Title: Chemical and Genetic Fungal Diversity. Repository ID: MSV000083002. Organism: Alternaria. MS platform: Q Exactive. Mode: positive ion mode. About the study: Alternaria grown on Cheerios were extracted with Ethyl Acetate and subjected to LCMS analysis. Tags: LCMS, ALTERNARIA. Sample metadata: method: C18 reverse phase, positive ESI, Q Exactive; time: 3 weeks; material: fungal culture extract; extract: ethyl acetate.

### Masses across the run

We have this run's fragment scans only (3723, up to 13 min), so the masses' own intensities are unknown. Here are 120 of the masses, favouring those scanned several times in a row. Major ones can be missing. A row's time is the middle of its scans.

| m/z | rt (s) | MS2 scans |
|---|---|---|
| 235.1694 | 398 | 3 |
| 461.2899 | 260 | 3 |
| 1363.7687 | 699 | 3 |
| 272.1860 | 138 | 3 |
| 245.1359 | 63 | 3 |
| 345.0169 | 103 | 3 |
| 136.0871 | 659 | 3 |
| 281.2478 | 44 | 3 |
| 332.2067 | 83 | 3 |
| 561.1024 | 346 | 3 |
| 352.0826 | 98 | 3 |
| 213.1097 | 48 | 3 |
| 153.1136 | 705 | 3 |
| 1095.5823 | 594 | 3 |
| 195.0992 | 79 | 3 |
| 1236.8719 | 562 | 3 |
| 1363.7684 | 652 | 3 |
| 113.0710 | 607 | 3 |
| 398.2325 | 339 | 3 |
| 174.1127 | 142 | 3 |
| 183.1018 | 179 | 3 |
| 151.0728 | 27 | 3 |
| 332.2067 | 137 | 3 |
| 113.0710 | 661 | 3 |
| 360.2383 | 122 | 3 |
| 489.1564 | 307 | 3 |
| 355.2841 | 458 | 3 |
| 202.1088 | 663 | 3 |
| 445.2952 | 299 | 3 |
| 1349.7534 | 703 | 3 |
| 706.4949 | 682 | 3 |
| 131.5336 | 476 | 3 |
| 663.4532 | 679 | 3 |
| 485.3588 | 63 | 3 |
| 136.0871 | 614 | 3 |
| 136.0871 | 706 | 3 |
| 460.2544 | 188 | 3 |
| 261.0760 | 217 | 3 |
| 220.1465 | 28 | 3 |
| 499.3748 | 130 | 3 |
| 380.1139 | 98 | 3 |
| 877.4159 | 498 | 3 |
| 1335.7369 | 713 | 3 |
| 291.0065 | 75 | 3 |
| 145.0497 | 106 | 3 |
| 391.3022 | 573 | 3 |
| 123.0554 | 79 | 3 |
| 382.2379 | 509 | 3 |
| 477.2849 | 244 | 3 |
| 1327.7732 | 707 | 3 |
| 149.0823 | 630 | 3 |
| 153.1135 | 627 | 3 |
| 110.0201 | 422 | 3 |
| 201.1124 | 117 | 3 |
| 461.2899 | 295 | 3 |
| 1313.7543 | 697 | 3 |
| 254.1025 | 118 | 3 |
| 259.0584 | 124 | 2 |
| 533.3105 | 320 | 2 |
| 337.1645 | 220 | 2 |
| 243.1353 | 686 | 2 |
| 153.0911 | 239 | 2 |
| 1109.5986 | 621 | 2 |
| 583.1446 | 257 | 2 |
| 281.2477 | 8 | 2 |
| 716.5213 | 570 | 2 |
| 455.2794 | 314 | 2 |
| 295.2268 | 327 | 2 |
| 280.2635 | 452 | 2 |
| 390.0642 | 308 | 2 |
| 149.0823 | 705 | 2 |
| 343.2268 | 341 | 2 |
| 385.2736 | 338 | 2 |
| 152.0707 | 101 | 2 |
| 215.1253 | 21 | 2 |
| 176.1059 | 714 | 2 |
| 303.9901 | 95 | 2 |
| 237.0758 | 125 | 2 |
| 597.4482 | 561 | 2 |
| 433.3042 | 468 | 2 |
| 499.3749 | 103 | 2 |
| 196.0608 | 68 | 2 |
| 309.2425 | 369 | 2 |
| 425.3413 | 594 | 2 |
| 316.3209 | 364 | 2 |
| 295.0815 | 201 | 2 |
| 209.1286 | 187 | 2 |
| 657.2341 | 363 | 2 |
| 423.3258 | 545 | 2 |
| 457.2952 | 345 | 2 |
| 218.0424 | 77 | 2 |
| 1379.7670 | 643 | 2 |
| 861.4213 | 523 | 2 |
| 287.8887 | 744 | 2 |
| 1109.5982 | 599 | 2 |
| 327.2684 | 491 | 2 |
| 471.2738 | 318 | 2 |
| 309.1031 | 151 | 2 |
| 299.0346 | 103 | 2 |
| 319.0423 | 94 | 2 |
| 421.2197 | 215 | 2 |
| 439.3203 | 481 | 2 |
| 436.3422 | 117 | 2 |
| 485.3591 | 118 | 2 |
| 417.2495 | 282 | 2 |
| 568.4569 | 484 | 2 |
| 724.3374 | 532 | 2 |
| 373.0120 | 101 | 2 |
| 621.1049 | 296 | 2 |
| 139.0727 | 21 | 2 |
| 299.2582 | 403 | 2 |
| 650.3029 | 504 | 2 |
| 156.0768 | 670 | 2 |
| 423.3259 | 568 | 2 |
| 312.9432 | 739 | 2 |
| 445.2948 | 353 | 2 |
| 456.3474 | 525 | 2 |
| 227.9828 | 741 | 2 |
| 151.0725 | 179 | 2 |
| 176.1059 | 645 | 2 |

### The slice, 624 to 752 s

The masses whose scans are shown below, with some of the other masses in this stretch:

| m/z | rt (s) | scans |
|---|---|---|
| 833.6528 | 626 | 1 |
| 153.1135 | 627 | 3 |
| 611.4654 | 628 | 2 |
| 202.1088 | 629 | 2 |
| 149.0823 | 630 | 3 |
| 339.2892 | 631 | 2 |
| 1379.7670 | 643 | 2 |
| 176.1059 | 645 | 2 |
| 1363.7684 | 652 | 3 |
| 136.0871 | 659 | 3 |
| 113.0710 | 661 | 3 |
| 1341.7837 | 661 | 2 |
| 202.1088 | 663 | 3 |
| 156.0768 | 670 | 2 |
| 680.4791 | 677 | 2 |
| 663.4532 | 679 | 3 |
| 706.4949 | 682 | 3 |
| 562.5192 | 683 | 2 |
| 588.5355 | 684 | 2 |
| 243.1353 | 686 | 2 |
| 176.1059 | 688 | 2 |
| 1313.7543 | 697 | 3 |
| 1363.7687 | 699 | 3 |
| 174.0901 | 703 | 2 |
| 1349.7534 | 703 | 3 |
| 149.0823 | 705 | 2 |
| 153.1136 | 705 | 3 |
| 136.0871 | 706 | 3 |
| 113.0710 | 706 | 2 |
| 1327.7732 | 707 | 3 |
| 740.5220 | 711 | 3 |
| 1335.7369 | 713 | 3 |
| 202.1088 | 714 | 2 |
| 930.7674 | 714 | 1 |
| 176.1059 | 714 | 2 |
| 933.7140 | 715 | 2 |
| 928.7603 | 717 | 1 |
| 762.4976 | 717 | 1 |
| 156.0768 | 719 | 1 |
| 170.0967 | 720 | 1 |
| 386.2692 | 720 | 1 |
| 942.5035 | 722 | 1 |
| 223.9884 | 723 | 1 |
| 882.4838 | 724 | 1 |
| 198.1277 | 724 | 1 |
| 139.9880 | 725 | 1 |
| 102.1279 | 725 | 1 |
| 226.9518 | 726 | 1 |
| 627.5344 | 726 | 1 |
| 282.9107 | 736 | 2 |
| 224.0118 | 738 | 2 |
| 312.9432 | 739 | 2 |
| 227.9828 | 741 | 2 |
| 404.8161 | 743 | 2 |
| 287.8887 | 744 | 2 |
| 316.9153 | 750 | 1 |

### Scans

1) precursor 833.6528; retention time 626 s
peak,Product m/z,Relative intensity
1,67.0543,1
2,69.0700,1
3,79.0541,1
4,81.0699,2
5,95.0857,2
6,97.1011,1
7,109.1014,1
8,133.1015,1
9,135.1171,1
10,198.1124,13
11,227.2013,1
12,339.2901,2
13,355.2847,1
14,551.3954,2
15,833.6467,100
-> Small ions: 109.1014 C8H13+, 97.1011 C7H13+, 95.0857 C7H11+, 81.0699 C6H9+, 67.0543 C5H7+.

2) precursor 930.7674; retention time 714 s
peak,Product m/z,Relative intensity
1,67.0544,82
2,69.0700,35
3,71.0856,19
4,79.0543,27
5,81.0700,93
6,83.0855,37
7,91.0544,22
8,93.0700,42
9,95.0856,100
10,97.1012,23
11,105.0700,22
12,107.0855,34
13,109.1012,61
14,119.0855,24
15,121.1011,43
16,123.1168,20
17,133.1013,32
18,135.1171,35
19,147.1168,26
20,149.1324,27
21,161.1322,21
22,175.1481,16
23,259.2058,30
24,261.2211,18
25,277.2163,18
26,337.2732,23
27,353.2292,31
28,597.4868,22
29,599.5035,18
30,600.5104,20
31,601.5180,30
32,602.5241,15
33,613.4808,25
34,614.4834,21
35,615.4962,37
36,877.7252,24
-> Tentative composition C57H102NO8+.

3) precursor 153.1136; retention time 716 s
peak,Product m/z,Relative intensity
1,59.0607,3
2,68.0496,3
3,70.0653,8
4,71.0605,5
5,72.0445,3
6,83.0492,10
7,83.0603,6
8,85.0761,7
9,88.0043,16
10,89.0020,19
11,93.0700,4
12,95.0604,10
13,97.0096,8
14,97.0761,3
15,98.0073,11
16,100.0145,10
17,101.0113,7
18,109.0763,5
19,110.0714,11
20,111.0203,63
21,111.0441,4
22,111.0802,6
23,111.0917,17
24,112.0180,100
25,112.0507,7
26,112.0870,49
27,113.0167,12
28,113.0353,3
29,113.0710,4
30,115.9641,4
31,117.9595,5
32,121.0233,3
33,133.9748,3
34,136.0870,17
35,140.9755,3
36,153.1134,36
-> Losses from the precursor: NH3 to 136.0870. Fragment formulas: 136.0870 C7H10N3+, 112.0870 C5H10N3+. Composition C7H13N4+; not identified further. Some main peaks are unassigned, so the spectrum may be mixed.

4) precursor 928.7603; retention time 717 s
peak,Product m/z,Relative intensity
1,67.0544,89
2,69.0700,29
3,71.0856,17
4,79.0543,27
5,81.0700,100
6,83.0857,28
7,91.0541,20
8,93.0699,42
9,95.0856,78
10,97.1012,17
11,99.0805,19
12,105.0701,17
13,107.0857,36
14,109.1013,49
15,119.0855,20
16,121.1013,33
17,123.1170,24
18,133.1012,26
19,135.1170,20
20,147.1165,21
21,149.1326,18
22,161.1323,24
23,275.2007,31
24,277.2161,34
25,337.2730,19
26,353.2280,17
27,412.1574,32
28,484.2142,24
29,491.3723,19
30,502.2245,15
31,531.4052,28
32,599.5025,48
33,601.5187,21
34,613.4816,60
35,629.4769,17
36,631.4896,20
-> Tentative composition C57H102NO8+.

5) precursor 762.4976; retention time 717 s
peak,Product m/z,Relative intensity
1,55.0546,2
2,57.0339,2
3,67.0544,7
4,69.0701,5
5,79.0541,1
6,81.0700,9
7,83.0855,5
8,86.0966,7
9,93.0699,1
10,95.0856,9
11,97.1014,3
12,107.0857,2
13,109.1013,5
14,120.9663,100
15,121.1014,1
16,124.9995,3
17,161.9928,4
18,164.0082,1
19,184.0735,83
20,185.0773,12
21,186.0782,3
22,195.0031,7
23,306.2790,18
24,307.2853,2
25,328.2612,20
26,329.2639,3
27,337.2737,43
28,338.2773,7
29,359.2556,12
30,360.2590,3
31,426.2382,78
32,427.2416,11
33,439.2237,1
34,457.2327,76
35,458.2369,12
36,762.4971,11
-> Small ions: 95.0856 C7H11+, 86.0966 C5H12N+, 81.0700 C6H9+, 69.0701 C5H9+, 67.0544 C5H7+.

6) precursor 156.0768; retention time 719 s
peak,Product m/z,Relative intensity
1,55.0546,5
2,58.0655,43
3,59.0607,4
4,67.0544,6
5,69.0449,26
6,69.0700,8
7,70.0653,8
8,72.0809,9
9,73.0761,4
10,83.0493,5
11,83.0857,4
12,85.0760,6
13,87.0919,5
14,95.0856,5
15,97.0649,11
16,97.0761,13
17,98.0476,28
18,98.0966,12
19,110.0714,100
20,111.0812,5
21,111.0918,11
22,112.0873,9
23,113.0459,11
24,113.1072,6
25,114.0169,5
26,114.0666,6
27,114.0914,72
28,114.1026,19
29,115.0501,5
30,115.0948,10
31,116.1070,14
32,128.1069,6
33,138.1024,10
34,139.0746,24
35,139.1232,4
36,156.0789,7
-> Losses from the precursor: CH2O2 to 110.0714. [M+H]+ of C6H9N3O2; best candidate, uncertain: histidine, NC(Cc1c[nH]cn1)C(=O)O.
Candidates for C6H9N3O2 [M+H]+, with the chance of each: histidine, NC(Cc1c[nH]cn1)C(=O)O: 58%; none of these: 42%

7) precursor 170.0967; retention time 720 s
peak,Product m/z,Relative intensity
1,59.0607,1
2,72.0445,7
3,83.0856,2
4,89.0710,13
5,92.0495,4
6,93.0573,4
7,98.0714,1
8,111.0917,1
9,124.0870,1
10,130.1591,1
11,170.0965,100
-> Losses from the precursor: C6H6 to 92.0495. Composition C12H12N+; not identified further.

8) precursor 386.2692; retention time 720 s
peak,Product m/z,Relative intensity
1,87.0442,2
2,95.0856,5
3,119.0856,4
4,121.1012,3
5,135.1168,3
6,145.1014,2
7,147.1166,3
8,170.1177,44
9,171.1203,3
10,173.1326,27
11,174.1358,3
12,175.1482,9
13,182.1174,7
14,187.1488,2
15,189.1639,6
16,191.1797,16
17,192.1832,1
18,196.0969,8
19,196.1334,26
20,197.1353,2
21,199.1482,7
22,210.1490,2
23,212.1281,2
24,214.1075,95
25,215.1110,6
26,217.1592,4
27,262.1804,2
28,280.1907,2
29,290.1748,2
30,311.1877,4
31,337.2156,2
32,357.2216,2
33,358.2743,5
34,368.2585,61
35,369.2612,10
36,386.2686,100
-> Losses from the precursor: H2O to 368.2585. C24H36NO3+; most likely C24H35NO3 as [M+H]+. No structure assigned.

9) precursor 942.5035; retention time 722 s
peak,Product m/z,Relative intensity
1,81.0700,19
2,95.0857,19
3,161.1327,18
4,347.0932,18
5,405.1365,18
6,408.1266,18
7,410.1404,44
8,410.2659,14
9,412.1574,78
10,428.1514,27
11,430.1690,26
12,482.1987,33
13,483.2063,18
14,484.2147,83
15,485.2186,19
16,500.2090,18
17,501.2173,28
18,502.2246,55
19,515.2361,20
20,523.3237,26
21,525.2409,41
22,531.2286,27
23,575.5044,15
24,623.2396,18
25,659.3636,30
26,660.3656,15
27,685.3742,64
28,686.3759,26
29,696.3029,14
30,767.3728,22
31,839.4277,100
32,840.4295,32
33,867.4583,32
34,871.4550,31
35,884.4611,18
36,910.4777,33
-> Losses from the precursor: CH4O to 910.4777. Small ions: 161.1327 C12H17+, 95.0857 C7H11+, 81.0700 C6H9+.

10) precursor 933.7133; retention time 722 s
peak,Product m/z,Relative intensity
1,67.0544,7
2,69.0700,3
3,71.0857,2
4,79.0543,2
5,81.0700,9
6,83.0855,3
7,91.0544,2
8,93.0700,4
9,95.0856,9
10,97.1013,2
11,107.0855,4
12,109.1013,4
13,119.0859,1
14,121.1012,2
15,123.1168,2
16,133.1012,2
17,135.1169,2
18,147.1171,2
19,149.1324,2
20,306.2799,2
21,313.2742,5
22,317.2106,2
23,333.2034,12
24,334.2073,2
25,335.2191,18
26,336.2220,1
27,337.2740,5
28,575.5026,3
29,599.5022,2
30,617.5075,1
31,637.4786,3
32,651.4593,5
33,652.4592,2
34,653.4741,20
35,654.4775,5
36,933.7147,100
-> Fragments: 653.4741 C39H66NaO6+, 335.2191 C18H32NaO4+, 333.2034 C18H30NaO4+. Tentative composition C57H98NaO8+.

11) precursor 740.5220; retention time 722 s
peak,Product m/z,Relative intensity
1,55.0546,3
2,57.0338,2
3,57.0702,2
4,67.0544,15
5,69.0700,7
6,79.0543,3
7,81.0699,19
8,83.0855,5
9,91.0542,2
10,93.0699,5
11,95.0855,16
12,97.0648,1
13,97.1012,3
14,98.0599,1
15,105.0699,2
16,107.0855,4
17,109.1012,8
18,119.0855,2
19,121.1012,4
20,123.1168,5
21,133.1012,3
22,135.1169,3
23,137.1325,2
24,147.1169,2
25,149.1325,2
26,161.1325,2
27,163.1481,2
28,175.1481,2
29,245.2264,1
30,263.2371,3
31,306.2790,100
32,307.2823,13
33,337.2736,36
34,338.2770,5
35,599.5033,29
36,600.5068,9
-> Losses from the precursor: C2H8NO4P to 599.5033. C41H75NO8P+; most likely C41H74NO8P as [M+H]+. No structure assigned. Likely class: Glycerophospholipids.

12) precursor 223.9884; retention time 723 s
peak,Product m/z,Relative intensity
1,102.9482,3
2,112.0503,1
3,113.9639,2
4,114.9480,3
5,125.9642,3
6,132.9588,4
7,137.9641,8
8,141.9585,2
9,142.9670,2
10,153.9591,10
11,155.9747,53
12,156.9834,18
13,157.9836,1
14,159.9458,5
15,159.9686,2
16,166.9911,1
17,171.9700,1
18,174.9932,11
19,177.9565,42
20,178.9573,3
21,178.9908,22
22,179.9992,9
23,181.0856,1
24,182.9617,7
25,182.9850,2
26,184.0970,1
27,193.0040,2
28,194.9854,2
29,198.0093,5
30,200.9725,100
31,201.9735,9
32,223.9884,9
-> Likely inorganic or metal-containing ion.

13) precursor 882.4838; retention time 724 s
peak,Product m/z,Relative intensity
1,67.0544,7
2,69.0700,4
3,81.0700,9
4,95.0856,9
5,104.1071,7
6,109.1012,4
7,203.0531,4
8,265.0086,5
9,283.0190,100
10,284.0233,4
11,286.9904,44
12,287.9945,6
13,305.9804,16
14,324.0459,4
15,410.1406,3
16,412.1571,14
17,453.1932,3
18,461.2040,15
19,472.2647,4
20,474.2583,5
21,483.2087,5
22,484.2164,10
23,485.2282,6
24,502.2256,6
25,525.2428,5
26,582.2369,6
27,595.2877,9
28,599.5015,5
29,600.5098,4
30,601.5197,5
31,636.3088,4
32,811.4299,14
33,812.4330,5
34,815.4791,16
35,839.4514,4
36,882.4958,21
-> Tentative composition C45H72NO16+.

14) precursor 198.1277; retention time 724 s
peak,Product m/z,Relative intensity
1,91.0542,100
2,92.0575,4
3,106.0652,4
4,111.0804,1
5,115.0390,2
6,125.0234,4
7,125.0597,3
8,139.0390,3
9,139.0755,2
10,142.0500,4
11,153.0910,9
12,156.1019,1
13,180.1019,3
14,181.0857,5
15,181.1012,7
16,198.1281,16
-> Composition C14H16N+; not identified further. A better scan would help confirm this.

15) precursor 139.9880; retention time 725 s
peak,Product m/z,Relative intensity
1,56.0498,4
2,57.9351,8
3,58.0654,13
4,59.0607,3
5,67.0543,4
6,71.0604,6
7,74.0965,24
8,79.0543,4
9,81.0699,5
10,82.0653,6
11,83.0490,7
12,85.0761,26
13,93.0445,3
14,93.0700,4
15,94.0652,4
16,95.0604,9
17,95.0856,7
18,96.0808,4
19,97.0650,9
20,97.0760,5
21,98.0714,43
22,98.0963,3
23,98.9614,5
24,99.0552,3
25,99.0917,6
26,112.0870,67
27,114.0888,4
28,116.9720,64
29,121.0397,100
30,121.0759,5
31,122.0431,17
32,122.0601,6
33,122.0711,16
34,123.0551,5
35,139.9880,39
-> Likely inorganic or metal-containing ion. A better scan would help confirm this.

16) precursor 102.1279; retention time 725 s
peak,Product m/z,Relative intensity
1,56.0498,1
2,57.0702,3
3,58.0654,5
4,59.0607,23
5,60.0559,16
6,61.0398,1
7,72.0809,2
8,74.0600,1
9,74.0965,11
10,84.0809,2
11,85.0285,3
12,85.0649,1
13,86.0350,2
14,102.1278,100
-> Losses from the precursor: C2H4 to 74.0965, C2H7N to 57.0702. Peaks explained: 74.0965 C4H12N+, 58.0654 C3H8N+. Composition C6H16N+; not identified further.

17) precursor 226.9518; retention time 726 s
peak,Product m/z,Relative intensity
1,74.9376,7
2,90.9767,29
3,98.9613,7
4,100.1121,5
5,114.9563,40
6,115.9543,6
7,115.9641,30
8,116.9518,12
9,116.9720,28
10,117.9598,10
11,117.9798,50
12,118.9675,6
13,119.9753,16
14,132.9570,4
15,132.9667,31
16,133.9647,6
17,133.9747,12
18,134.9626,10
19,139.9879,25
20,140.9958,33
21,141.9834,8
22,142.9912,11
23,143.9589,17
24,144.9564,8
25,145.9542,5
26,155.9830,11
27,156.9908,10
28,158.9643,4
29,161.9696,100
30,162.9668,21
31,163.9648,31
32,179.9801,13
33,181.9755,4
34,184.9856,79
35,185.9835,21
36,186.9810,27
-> Likely salt cluster ion.

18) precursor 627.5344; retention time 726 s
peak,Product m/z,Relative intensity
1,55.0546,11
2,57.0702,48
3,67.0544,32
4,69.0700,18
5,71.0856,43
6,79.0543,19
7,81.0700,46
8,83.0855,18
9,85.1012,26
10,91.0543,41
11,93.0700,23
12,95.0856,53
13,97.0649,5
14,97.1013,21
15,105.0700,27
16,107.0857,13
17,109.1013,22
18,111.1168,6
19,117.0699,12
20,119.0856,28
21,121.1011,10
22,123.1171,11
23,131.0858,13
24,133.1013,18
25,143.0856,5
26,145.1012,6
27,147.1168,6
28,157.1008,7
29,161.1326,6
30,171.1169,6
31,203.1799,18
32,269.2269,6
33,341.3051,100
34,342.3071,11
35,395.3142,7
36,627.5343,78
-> Peaks explained: 341.3051 C21H41O3+, 95.0856 C7H11+. Tentative composition C41H71O4+.

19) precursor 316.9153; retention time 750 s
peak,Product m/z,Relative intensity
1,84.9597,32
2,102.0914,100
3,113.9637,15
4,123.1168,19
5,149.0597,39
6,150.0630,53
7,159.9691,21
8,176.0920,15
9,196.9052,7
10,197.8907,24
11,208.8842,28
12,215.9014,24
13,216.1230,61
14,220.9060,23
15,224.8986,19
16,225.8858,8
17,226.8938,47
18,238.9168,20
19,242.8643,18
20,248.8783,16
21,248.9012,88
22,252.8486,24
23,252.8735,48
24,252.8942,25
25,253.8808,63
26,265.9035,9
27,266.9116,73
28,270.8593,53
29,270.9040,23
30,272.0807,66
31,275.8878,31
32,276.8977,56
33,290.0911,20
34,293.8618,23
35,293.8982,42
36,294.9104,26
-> Likely inorganic or metal-containing ion.

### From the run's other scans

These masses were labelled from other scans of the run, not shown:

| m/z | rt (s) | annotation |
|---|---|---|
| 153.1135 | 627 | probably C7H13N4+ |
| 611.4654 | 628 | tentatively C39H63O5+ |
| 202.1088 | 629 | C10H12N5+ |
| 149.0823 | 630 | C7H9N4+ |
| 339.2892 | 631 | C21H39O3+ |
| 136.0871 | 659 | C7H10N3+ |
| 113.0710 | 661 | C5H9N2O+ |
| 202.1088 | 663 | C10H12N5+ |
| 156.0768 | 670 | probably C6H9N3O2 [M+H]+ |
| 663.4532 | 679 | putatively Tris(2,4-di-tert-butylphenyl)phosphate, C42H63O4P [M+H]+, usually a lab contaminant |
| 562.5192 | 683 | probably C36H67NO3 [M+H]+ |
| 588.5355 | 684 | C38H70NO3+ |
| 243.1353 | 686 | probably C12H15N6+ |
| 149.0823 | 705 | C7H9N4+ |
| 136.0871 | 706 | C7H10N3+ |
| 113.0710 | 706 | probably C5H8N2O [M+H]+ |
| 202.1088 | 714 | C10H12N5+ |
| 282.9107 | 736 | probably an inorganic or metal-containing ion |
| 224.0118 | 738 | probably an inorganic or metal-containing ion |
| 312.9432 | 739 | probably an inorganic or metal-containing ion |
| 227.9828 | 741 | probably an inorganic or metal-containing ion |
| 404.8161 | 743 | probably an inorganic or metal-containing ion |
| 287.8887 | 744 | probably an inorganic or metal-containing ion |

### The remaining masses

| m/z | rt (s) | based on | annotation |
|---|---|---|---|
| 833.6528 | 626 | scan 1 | unknown |
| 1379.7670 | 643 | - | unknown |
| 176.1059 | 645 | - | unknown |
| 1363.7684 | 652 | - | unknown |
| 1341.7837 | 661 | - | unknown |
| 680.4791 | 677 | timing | probably [M+NH4]+ of the molecule that gives 663.4532 (putatively Tris(2,4-di-tert-butylphenyl)phosphate), usually a lab contaminant |
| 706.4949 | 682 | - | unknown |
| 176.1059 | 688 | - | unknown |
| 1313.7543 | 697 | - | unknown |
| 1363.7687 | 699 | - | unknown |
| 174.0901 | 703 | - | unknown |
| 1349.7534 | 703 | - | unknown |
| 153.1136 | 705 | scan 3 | probably C7H13N4+ (the spectrum may be mixed) |
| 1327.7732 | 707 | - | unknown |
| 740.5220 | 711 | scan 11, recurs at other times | probably C41H74NO8P [M+H]+ (perhaps background, or a peak's tail) |
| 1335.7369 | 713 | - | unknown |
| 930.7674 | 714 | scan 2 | perhaps an isotope peak of C57H102NO8+ |
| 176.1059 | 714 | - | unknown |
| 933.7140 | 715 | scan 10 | tentatively C57H98NaO8+ |
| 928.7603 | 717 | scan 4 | tentatively C57H102NO8+ |
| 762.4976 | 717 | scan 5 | unknown |
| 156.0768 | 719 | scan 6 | tentatively histidine, C6H9N3O2 [M+H]+ |
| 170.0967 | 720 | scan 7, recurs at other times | probably C12H12N+ (perhaps background, or a peak's tail) |
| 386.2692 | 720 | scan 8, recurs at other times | probably C24H35NO3 [M+H]+ (perhaps background, or a peak's tail) |
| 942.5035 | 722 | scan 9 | unknown |
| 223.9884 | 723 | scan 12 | probably an inorganic or metal-containing ion |
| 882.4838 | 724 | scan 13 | tentatively C45H72NO16+ |
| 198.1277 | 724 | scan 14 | probably C14H16N+ |
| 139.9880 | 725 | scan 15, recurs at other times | probably an inorganic or metal-containing ion (perhaps background, or a peak's tail) |
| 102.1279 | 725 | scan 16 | probably C6H16N+ |
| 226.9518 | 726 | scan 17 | probably a salt cluster ion |
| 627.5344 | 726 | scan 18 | tentatively C41H71O4+ |
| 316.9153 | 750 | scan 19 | probably an inorganic or metal-containing ion |

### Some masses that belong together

- At 679 s, 2 masses probably come from one molecule, putatively Tris(2,4-di-tert-butylphenyl)phosphate (C42H63O4P), usually a lab contaminant: 663.4532 [M+H]+ and 680.4791 [M+NH4]+.